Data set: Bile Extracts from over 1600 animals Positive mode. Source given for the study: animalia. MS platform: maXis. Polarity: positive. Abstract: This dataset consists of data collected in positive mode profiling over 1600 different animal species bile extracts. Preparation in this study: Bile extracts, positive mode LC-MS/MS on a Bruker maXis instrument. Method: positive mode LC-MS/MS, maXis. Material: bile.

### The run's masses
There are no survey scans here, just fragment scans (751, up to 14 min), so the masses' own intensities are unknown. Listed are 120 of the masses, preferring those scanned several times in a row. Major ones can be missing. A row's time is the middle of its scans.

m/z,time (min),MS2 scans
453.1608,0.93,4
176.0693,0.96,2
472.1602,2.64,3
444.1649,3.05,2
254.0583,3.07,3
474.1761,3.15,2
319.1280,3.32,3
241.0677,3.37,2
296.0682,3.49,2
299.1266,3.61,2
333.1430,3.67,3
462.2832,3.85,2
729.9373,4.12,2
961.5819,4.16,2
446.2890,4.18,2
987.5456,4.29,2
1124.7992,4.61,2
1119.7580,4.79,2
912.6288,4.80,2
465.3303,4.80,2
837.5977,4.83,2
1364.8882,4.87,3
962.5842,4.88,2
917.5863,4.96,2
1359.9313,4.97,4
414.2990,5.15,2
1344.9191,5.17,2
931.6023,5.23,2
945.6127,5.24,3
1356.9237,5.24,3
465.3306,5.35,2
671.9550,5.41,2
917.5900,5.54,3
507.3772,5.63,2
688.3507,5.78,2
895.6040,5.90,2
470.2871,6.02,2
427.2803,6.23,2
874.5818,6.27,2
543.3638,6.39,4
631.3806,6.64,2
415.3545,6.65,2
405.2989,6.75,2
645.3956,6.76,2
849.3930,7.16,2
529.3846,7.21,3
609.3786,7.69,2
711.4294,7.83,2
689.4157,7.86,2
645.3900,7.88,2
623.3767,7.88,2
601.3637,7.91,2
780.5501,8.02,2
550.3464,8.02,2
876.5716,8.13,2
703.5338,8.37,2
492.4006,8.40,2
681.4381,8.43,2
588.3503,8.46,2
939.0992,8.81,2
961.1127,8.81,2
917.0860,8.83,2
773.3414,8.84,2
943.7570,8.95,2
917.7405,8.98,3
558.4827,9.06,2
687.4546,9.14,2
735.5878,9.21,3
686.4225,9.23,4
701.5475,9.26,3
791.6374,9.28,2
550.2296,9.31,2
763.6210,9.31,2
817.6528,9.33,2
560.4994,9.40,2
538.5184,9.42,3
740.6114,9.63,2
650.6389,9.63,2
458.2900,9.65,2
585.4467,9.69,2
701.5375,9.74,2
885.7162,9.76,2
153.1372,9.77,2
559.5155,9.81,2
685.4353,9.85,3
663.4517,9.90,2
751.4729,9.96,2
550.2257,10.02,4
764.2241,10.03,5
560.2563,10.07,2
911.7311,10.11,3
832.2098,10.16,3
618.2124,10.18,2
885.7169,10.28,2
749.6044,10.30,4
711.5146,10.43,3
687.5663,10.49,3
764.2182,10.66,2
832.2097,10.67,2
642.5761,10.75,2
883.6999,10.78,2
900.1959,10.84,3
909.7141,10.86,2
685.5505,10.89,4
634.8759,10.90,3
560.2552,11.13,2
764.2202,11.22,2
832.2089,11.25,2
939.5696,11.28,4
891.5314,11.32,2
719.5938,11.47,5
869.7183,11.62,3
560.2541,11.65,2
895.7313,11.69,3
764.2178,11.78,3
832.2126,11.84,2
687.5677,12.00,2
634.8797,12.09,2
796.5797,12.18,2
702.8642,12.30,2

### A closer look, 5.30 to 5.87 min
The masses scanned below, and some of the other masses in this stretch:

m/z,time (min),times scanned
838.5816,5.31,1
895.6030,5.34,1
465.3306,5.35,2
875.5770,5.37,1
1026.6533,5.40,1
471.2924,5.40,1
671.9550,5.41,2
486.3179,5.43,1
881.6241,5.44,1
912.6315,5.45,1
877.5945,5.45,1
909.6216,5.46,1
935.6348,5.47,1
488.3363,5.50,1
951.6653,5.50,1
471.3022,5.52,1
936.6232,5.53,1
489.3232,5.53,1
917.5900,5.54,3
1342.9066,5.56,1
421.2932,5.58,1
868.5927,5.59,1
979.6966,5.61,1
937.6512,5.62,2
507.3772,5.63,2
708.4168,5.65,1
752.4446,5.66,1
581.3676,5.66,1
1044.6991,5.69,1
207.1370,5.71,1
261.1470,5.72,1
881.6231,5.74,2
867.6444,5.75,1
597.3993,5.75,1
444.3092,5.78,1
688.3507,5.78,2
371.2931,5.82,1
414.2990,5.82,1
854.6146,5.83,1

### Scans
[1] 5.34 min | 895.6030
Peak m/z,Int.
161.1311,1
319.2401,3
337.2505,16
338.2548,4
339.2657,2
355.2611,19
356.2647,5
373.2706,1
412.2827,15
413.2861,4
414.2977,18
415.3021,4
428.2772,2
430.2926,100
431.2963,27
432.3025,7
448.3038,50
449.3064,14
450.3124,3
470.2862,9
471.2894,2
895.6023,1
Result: Ion formula C52H83N2O10+; adduct and structure open.
Assigned peaks: m/z 895.6023 C52H83N2O10+ precursor | m/z 448.3038 C26H42NO5+ | m/z 430.2926 C26H40NO4+ | m/z 414.2977 C26H40NO3+ | m/z 412.2827 C26H38NO3+ | m/z 355.2611 C24H35O2+ | m/z 337.2505 C24H33O+

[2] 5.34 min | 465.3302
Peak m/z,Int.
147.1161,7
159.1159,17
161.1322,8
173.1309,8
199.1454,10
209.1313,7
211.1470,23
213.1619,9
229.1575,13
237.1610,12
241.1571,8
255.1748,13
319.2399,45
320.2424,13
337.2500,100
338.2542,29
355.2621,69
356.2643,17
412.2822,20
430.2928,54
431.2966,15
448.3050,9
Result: [M+NH4]+ of C26H41NO5; a weak lead is 7-oxo-glycolithocholate, CC(CCC(=O)NCC(=O)O)C1CCC2C3C(=O)CC4CC(O)CCC4(C)C3CCC12C or something close to it.
Candidates for C26H41NO5 [M+NH4]+, with the chance of each: 7-oxo-glycolithocholate, CC(CCC(=O)NCC(=O)O)C1CCC2C3C(=O)CC4CC(O)CCC4(C)C3CCC12C, p=0.34 | something else, p=0.66
Assigned peaks: m/z 448.3050 C26H42NO5+ (loss of NH3) | m/z 430.2928 C26H40NO4+ (loss of H2O + NH3) | m/z 412.2822 C26H38NO3+ (loss of 2 H2O + NH3) | m/z 355.2621 C24H35O2+ | m/z 319.2399 C24H31+ | m/z 255.1748 C18H23O+ | m/z 241.1571 C17H21O+ | m/z 237.1610 C18H21+ | m/z 229.1575 C16H21O+ | m/z 213.1619 C16H21+ | m/z 211.1470 C16H19+ | m/z 209.1313 C16H17+ | m/z 199.1454 C15H19+ | m/z 173.1309 C13H17+ | m/z 161.1322 C12H17+ | m/z 159.1159 C12H15+ | m/z 147.1161 C11H15+

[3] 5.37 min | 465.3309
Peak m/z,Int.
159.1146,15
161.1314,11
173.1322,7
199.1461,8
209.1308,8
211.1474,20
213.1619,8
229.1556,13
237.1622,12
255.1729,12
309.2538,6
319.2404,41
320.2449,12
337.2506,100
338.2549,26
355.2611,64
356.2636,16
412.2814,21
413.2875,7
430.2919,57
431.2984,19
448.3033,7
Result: [M+NH4]+ of C26H41NO5; a weak lead is 7-oxo-glycolithocholate, CC(CCC(=O)NCC(=O)O)C1CCC2C3C(=O)CC4CC(O)CCC4(C)C3CCC12C or something close to it. Likely class: Steroids and steroid derivatives.
Candidates for C26H41NO5 [M+NH4]+, with the chance of each: 7-oxo-glycolithocholate, CC(CCC(=O)NCC(=O)O)C1CCC2C3C(=O)CC4CC(O)CCC4(C)C3CCC12C, p=0.34 | something else, p=0.66
Assigned peaks: m/z 448.3033 C26H42NO5+ (loss of NH3) | m/z 430.2919 C26H40NO4+ (loss of H2O + NH3) | m/z 412.2814 C26H38NO3+ (loss of 2 H2O + NH3) | m/z 355.2611 C24H35O2+ | m/z 337.2506 C24H33O+ | m/z 319.2404 C24H31+ | m/z 255.1729 C18H23O+ | m/z 237.1622 C18H21+ | m/z 213.1619 C16H21+ | m/z 211.1474 C16H19+ | m/z 209.1308 C16H17+ | m/z 199.1461 C15H19+ | m/z 173.1322 C13H17+ | m/z 161.1314 C12H17+ | m/z 159.1146 C12H15+

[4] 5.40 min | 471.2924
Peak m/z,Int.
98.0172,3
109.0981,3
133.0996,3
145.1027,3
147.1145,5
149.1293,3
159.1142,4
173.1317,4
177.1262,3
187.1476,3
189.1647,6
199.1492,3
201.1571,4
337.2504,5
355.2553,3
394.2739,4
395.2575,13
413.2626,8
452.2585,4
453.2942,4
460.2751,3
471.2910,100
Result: Unknown.

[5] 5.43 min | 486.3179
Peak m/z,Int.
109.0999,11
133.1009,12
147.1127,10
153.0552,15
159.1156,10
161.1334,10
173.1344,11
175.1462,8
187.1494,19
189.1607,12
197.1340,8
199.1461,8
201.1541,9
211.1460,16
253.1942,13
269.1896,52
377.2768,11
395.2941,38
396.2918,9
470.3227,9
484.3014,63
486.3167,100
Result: Best ion formula, uncertain: C22H49NO8P+. This ion alone may not settle the call.

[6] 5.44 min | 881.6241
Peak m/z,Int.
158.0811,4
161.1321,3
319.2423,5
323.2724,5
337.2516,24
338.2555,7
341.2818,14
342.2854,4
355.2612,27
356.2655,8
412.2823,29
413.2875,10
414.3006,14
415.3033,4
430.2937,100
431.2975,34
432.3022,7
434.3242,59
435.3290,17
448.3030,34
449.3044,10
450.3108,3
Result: Tentatively CC(CCC(=O)NCC(=O)OC1CCC2(C)C(C1)CC(O)C1C2CCC2(C)C(C(C)CCC(=O)NCC(=O)O)CCC12)C1CCC2C3C(O)CC4CC(O)CCC4(C)C3CCC12C (C52H84N2O9, [M+H]+). A better scan would help confirm this.
Candidates for C52H84N2O9 [M+H]+, with the chance of each: CC(CCC(=O)NCC(=O)OC1CCC2(C)C(C1)CC(O)C1C2CCC2(C)C(C(C)CCC(=O)NCC(=O)O)CCC12)C1CCC2C3C(O)CC4CC(O)CCC4(C)C3CCC12C, p=0.56 | CC(CCC(=O)NCC(=O)O)C1CCC2C3C(O)CC4CC(OC(=O)CNC(=O)CCC(C)C5CCC6C7CCC8CC(O)CCC8(C)C7CC(O)C56C)CCC4(C)C3CCC12C, p=0.07 | something else, p=0.37
Assigned peaks: m/z 448.3030 C26H42NO5+ | m/z 434.3242 C26H44NO4+ | m/z 430.2937 C26H40NO4+ | m/z 412.2823 C26H38NO3+ | m/z 355.2612 C24H35O2+ | m/z 341.2818 C24H37O+ | m/z 337.2516 C24H33O+ | m/z 323.2724 C24H35+ | m/z 319.2423 C24H31+

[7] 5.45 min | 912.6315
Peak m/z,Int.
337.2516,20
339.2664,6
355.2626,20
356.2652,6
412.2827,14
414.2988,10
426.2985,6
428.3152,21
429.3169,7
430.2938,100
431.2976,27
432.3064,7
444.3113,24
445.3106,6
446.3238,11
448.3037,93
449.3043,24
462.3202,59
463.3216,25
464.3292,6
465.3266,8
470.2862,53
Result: Tentatively 7-oxo-glycolithocholate, CC(CCC(=O)NCC(=O)O)C1CCC2C3C(=O)CC4CC(O)CCC4(C)C3CCC12C (C26H41NO5, [2M+NH4]+). This ion alone may not settle the call.
Assigned peaks: m/z 462.3202 C27H44NO5+ | m/z 430.2938 C26H40NO4+ | m/z 428.3152 C27H42NO3+ | m/z 426.2985 C27H40NO3+ | m/z 414.2988 C26H40NO3+ | m/z 412.2827 C26H38NO3+ | m/z 355.2626 C24H35O2+ | m/z 339.2664 C24H35O+ | m/z 337.2516 C24H33O+

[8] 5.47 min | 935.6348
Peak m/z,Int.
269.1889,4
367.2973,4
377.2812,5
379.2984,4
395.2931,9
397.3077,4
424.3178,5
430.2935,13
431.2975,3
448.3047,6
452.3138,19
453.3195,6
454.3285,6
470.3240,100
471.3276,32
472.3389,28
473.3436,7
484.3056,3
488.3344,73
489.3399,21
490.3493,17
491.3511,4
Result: Best ion formula, uncertain: C53H88N2NaO10+. This ion alone may not settle the call.
Assigned peaks: m/z 269.1889 C19H25O+

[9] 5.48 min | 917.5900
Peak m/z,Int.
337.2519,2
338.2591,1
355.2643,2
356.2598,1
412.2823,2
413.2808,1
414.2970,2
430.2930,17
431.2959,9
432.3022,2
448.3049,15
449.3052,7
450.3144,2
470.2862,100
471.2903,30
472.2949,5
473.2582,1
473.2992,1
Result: Best ion formula, uncertain: C52H82N2NaO10+.

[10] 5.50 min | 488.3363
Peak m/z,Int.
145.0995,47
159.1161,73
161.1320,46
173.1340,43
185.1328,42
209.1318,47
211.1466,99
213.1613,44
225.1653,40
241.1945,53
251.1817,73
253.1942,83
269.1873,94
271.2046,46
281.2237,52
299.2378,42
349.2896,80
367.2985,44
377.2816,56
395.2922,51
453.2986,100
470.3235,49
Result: Best ion formula, uncertain: C29H46NO5+.
Assigned peaks: m/z 470.3235 C29H44NO4+ (loss of H2O) | m/z 453.2986 C29H41O4+ (loss of H2O + NH3) | m/z 395.2922 C27H39O2+ (loss of C2H7NO3) | m/z 377.2816 C27H37O+ | m/z 367.2985 C26H39O+ | m/z 349.2896 C26H37+ | m/z 299.2378 C21H31O+ | m/z 281.2237 C21H29+ | m/z 271.2046 C19H27O+ | m/z 269.1873 C19H25O+ | m/z 253.1942 C19H25+ | m/z 251.1817 C12H27O5+ | m/z 241.1945 C18H25+ | m/z 213.1613 C16H21+ | m/z 211.1466 C16H19+ | m/z 209.1318 C16H17+ | m/z 185.1328 C14H17+ | m/z 161.1320 C12H17+ | m/z 159.1161 C12H15+ | m/z 145.0995 C11H13+

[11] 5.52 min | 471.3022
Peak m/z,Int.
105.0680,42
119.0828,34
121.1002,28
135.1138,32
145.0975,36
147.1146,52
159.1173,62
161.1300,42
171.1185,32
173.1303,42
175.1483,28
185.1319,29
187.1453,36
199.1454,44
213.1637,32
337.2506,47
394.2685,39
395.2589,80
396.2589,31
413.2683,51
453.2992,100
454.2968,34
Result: Best ion formula, uncertain: C27H44NaO5+. This ion alone may not settle the call.
Assigned peaks: m/z 453.2992 C27H42NaO4+ (loss of H2O) | m/z 213.1637 C16H21+ | m/z 185.1319 C14H17+ | m/z 175.1483 C13H19+ | m/z 159.1173 C12H15+ | m/z 121.1002 C9H13+

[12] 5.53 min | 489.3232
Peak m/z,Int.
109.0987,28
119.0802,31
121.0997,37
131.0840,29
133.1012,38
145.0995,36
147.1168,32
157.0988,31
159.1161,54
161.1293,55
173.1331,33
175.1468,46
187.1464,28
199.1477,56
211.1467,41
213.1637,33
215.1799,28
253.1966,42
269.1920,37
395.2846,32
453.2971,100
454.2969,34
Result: Fragments with one fitting formula: 159.1161 C12H15+, 147.1168 C11H15+, 133.1012 C10H13+.

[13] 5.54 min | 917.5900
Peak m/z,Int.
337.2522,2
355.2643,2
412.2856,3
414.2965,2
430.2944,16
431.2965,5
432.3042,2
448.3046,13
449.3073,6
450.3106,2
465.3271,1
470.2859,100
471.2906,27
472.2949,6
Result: Best ion formula, uncertain: C52H82N2NaO10+.

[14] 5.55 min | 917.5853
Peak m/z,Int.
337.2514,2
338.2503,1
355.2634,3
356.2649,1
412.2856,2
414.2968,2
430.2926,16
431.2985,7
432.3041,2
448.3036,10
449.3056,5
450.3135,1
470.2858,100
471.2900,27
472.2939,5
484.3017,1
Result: Best ion formula, uncertain: C52H82N2NaO10+.

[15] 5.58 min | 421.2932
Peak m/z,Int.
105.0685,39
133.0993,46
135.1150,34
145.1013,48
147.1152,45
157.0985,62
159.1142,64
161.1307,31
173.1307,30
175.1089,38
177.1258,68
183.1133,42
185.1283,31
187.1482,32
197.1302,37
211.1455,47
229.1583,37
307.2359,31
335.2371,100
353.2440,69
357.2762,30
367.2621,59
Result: Ion C25H41O5+, likely [M+H]+ of C25H40O5; structure open. Likely class: Steroids and steroid derivatives.
Assigned peaks: m/z 367.2621 C25H35O2+ (loss of 3 H2O) | m/z 357.2762 C24H37O2+ (loss of CH2O2 + H2O) | m/z 353.2440 C24H33O2+ | m/z 335.2371 C24H31O+ | m/z 229.1583 C16H21O+ | m/z 211.1455 C16H19+ | m/z 197.1302 C15H17+ | m/z 187.1482 C14H19+ | m/z 177.1258 C12H17O+ | m/z 173.1307 C13H17+ | m/z 161.1307 C12H17+ | m/z 147.1152 C11H15+ | m/z 145.1013 C11H13+ | m/z 135.1150 C10H15+ | m/z 133.0993 C10H13+ | m/z 105.0685 C8H9+

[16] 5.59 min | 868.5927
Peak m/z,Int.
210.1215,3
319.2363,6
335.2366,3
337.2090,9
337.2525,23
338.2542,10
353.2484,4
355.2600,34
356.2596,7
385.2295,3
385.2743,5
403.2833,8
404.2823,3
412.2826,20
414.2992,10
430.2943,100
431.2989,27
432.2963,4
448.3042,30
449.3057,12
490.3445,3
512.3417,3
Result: Ion formula C50H84NaO10+; adduct and structure open. The selected precursor is its M+1 isotope peak.

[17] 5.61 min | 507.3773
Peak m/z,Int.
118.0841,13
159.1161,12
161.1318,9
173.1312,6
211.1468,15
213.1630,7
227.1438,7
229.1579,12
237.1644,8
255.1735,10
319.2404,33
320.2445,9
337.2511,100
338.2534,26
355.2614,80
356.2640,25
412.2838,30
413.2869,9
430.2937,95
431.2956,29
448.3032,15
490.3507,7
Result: Precursor loses C3H9N to 448.3032. Fragments with one fitting formula: 161.1318 C12H17+, 159.1161 C12H15+, 118.0841 C5H12NO2+.

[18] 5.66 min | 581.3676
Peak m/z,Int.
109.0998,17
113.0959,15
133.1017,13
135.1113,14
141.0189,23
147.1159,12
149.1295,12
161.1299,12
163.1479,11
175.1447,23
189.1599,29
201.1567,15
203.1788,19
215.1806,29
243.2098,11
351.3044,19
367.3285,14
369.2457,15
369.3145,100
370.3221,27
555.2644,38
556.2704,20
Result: Best ion formula, uncertain: C32H53O9+. Likely class: Steroids and steroid derivatives.
Assigned peaks: m/z 369.3145 C26H41O+ | m/z 369.2457 C17H37O8+ | m/z 351.3044 C26H39+ | m/z 243.2098 C18H27+ | m/z 203.1788 C15H23+ | m/z 163.1479 C12H19+ | m/z 147.1159 C11H15+ | m/z 141.0189 C6H5O4+ | m/z 133.1017 C10H13+ | m/z 113.0959 C7H13O+ | m/z 109.0998 C8H13+

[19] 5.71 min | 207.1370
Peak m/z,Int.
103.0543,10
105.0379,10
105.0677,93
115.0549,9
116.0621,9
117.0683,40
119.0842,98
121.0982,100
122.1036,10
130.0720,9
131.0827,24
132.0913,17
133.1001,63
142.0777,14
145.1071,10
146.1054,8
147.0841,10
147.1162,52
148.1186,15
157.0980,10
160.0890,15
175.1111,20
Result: Ion formula C13H19O2+; adduct and structure open.
Assigned peaks: m/z 175.1111 C12H15O+ (loss of CH4O) | m/z 147.1162 C11H15+ (loss of C2H4O2) | m/z 133.1001 C10H13+ (loss of C3H6O2) | m/z 119.0842 C9H11+ (loss of C4H8O2) | m/z 117.0683 C9H9+ (loss of C4H10O2) | m/z 103.0543 C8H7+

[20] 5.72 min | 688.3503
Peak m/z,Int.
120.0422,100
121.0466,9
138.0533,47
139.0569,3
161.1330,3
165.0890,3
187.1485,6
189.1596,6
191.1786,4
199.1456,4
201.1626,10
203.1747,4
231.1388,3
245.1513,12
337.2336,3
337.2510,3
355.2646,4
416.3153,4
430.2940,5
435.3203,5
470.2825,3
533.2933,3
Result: Best ion formula, uncertain: C33H55NO12P+. A better scan would help confirm this.
Candidates for C33H54NO12P [M+H]+, with the chance of each: CCC=CCC=CCC=CCC=CCC=CCC=CCCC(=O)OC(CO)COP(=O)(O)OCCNCC1(O)OCC(O)C(O)C1O, p=0.24 | CCC=CCC=CCC=CCC=CCC=CCC=CCCC(=O)OCC(O)COP(=O)(O)OCCNCC1(O)OCC(O)C(O)C1O, p=0.21 | something else, p=0.55
Assigned peaks: m/z 416.3153 C26H42NO3+ | m/z 245.1513 C16H21O2+ | m/z 201.1626 C15H21+ | m/z 199.1456 C15H19+ | m/z 187.1485 C14H19+ | m/z 138.0533 C7H8NO2+

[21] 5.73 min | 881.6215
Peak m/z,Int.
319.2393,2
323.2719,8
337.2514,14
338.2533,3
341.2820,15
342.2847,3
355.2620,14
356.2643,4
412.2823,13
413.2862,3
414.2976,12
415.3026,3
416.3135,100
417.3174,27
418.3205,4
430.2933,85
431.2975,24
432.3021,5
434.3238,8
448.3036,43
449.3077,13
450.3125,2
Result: Tentatively CC(CCC(=O)NCC(=O)OC1CCC2(C)C(C1)CC(O)C1C2CCC2(C)C(C(C)CCC(=O)NCC(=O)O)CCC12)C1CCC2C3C(O)CC4CC(O)CCC4(C)C3CCC12C (C52H84N2O9, [M+H]+). A better scan would help confirm this.
Candidates for C52H84N2O9 [M+H]+, with the chance of each: CC(CCC(=O)NCC(=O)OC1CCC2(C)C(C1)CC(O)C1C2CCC2(C)C(C(C)CCC(=O)NCC(=O)O)CCC12)C1CCC2C3C(O)CC4CC(O)CCC4(C)C3CCC12C, p=0.56 | CC(CCC(=O)NCC(=O)O)C1CCC2C3C(O)CC4CC(OC(=O)CNC(=O)CCC(C)C5CCC6C7CCC8CC(O)CCC8(C)C7CC(O)C56C)CCC4(C)C3CCC12C, p=0.07 | something else, p=0.37
Assigned peaks: m/z 448.3036 C26H42NO5+ | m/z 434.3238 C26H44NO4+ | m/z 430.2933 C26H40NO4+ | m/z 416.3135 C26H42NO3+ | m/z 414.2976 C26H40NO3+ | m/z 412.2823 C26H38NO3+ | m/z 355.2620 C24H35O2+ | m/z 341.2820 C24H37O+ | m/z 337.2514 C24H33O+ | m/z 323.2719 C24H35+

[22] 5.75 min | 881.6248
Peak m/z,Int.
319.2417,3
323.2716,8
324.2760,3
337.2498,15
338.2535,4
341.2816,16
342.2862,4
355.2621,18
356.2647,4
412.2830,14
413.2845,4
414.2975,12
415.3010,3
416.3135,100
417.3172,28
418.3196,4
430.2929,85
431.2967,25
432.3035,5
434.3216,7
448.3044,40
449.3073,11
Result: Tentatively CC(CCC(=O)NCC(=O)OC1CCC2(C)C(C1)CC(O)C1C2CCC2(C)C(C(C)CCC(=O)NCC(=O)O)CCC12)C1CCC2C3C(O)CC4CC(O)CCC4(C)C3CCC12C (C52H84N2O9, [M+H]+). A better scan would help confirm this.
Candidates for C52H84N2O9 [M+H]+, with the chance of each: CC(CCC(=O)NCC(=O)OC1CCC2(C)C(C1)CC(O)C1C2CCC2(C)C(C(C)CCC(=O)NCC(=O)O)CCC12)C1CCC2C3C(O)CC4CC(O)CCC4(C)C3CCC12C, p=0.56 | CC(CCC(=O)NCC(=O)O)C1CCC2C3C(O)CC4CC(OC(=O)CNC(=O)CCC(C)C5CCC6C7CCC8CC(O)CCC8(C)C7CC(O)C56C)CCC4(C)C3CCC12C, p=0.07 | something else, p=0.37
Assigned peaks: m/z 448.3044 C26H42NO5+ | m/z 430.2929 C26H40NO4+ | m/z 416.3135 C26H42NO3+ | m/z 414.2975 C26H40NO3+ | m/z 412.2830 C26H38NO3+ | m/z 355.2621 C24H35O2+ | m/z 341.2816 C24H37O+ | m/z 323.2716 C24H35+

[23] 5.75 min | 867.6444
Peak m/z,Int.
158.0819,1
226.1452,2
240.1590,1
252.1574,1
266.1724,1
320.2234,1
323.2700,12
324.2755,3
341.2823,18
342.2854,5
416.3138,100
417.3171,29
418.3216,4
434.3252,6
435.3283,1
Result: Ion formula C52H87N2O8+; adduct and structure open.
Assigned peaks: m/z 434.3252 C26H44NO4+ | m/z 416.3138 C26H42NO3+ | m/z 341.2823 C24H37O+

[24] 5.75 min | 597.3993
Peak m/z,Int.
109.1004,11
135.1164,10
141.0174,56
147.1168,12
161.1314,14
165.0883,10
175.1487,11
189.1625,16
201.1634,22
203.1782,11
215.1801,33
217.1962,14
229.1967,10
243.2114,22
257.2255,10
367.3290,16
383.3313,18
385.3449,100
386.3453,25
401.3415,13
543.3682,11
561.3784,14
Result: Ion C33H57O9+, likely [M+H]+ of C33H56O9; structure open.
Assigned peaks: m/z 561.3784 C33H53O7+ (loss of 2 H2O) | m/z 543.3682 C33H51O6+ (loss of 3 H2O) | m/z 401.3415 C27H45O2+ | m/z 385.3449 C27H45O+ | m/z 383.3313 C27H43O+ | m/z 257.2255 C19H29+ | m/z 243.2114 C18H27+ | m/z 215.1801 C16H23+ | m/z 203.1782 C15H23+ | m/z 201.1634 C15H21+ | m/z 189.1625 C14H21+ | m/z 175.1487 C13H19+ | m/z 161.1314 C12H17+ | m/z 147.1168 C11H15+ | m/z 141.0174 C6H5O4+ | m/z 135.1164 C10H15+ | m/z 109.1004 C8H13+

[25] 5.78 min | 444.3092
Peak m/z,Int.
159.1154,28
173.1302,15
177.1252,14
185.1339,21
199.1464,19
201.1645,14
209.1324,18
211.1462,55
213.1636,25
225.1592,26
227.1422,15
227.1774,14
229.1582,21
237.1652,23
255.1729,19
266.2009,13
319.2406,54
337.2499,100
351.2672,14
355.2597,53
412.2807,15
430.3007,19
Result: Ion formula C27H42NO4+; adduct and structure open.
Candidates for C27H45NO6 [M+H-2H2O]+, with the chance of each: COC1CC2CC(O)CCC2(C)C2CC(O)C3(C)C(C(C)CCC(=O)NCC(=O)O)CCC3C12, p=0.07 | COC1CCC2(C)C(C1)CC(O)C1C2CC(O)C2(C)C(C(C)CCC(=O)NCC(=O)O)CCC12, p=0.04 | something else, p=0.89
Assigned peaks: m/z 412.2807 C26H38NO3+ (loss of CH4O) | m/z 355.2597 C24H35O2+ (loss of C3H7NO2) | m/z 351.2672 C25H35O+ (loss of C2H7NO3) | m/z 337.2499 C24H33O+ | m/z 319.2406 C24H31+ | m/z 255.1729 C18H23O+ | m/z 229.1582 C16H21O+ | m/z 227.1774 C17H23+ | m/z 227.1422 C16H19O+ | m/z 213.1636 C16H21+ | m/z 211.1462 C16H19+ | m/z 209.1324 C16H17+ | m/z 201.1645 C15H21+ | m/z 199.1464 C15H19+ | m/z 177.1252 C12H17O+ | m/z 173.1302 C13H17+ | m/z 159.1154 C12H15+

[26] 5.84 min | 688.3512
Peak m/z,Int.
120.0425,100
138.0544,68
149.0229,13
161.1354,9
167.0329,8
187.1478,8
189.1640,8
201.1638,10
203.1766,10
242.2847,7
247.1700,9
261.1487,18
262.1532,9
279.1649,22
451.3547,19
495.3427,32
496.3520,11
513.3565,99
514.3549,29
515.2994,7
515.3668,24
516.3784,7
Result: Best ion formula, uncertain: C33H55NO12P+. A better scan would help confirm this.
Candidates for C33H54NO12P [M+H]+, with the chance of each: CCC=CCC=CCC=CCC=CCC=CCC=CCCC(=O)OC(CO)COP(=O)(O)OCCNCC1(O)OCC(O)C(O)C1O, p=0.24 | CCC=CCC=CCC=CCC=CCC=CCC=CCCC(=O)OCC(O)COP(=O)(O)OCCNCC1(O)OCC(O)C(O)C1O, p=0.21 | something else, p=0.55
Assigned peaks: m/z 496.3520 C28H51NO4P+ | m/z 262.1532 C12H25NO3P+ | m/z 261.1487 C16H21O3+ | m/z 247.1700 C16H23O2+ | m/z 242.2847 C16H36N+ | m/z 203.1766 C15H23+ | m/z 201.1638 C15H21+ | m/z 189.1640 C14H21+ | m/z 187.1478 C14H19+ | m/z 167.0329 C8H7O4+ | m/z 149.0229 C8H5O3+ | m/z 138.0544 C7H8NO2+ | m/z 120.0425 C7H6NO+

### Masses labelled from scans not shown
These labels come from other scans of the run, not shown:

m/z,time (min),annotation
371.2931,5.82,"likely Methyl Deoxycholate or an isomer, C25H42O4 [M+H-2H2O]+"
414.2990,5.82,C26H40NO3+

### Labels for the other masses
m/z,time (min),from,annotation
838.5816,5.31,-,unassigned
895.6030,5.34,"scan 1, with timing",probably [2M+H]+ of the molecule that gives 465.3306 (tentatively 7-oxo-glycolithocholate or an isomer)
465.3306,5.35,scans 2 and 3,"tentatively 7-oxo-glycolithocholate or an isomer, C26H41NO5 [M+NH4]+"
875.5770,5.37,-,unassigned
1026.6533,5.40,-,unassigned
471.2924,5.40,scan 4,unassigned
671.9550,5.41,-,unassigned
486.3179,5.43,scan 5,tentatively C22H49NO8P+
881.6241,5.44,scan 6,"tentatively CC(CCC(=O)NCC(=O)OC1CCC2(C)C(C1)CC(O)C1C2CCC2(C)C(C(C)CCC(=O)NCC(=O)O)CCC12)C1CCC2C3C(O)CC4CC(O)CCC4(C)C3CCC12C, C52H84N2O9 [M+H]+"
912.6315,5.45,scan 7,"tentatively 7-oxo-glycolithocholate, C26H41NO5 [2M+NH4]+"
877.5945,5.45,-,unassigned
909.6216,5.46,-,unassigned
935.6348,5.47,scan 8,tentatively C53H88N2NaO10+
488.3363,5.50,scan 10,tentatively C29H46NO5+
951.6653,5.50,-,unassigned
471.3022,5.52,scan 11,tentatively C27H44NaO5+
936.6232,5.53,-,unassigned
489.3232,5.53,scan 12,unassigned
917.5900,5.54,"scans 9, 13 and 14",tentatively C52H82N2NaO10+
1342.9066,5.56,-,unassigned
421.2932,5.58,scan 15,probably C25H40O5 [M+H]+
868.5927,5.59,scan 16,perhaps an isotope peak of C50H84NaO10+
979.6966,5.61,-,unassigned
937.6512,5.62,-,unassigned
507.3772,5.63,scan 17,unassigned
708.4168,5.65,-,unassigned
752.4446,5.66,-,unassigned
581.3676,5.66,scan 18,tentatively C32H53O9+
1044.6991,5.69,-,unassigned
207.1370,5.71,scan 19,C13H19O2+
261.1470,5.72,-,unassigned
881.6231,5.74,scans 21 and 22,"tentatively CC(CCC(=O)NCC(=O)OC1CCC2(C)C(C1)CC(O)C1C2CCC2(C)C(C(C)CCC(=O)NCC(=O)O)CCC12)C1CCC2C3C(O)CC4CC(O)CCC4(C)C3CCC12C, C52H84N2O9 [M+H]+"
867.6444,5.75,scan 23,C52H87N2O8+
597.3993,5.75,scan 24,probably C33H56O9 [M+H]+
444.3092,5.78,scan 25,C27H42NO4+
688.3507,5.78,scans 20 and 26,tentatively C33H55NO12P+
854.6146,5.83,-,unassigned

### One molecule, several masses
- At 5.35 min, 2 masses probably come from one molecule, tentatively 7-oxo-glycolithocholate or an isomer (C26H41NO5): 465.3306 [M+NH4]+ and 895.6030 [2M+H]+.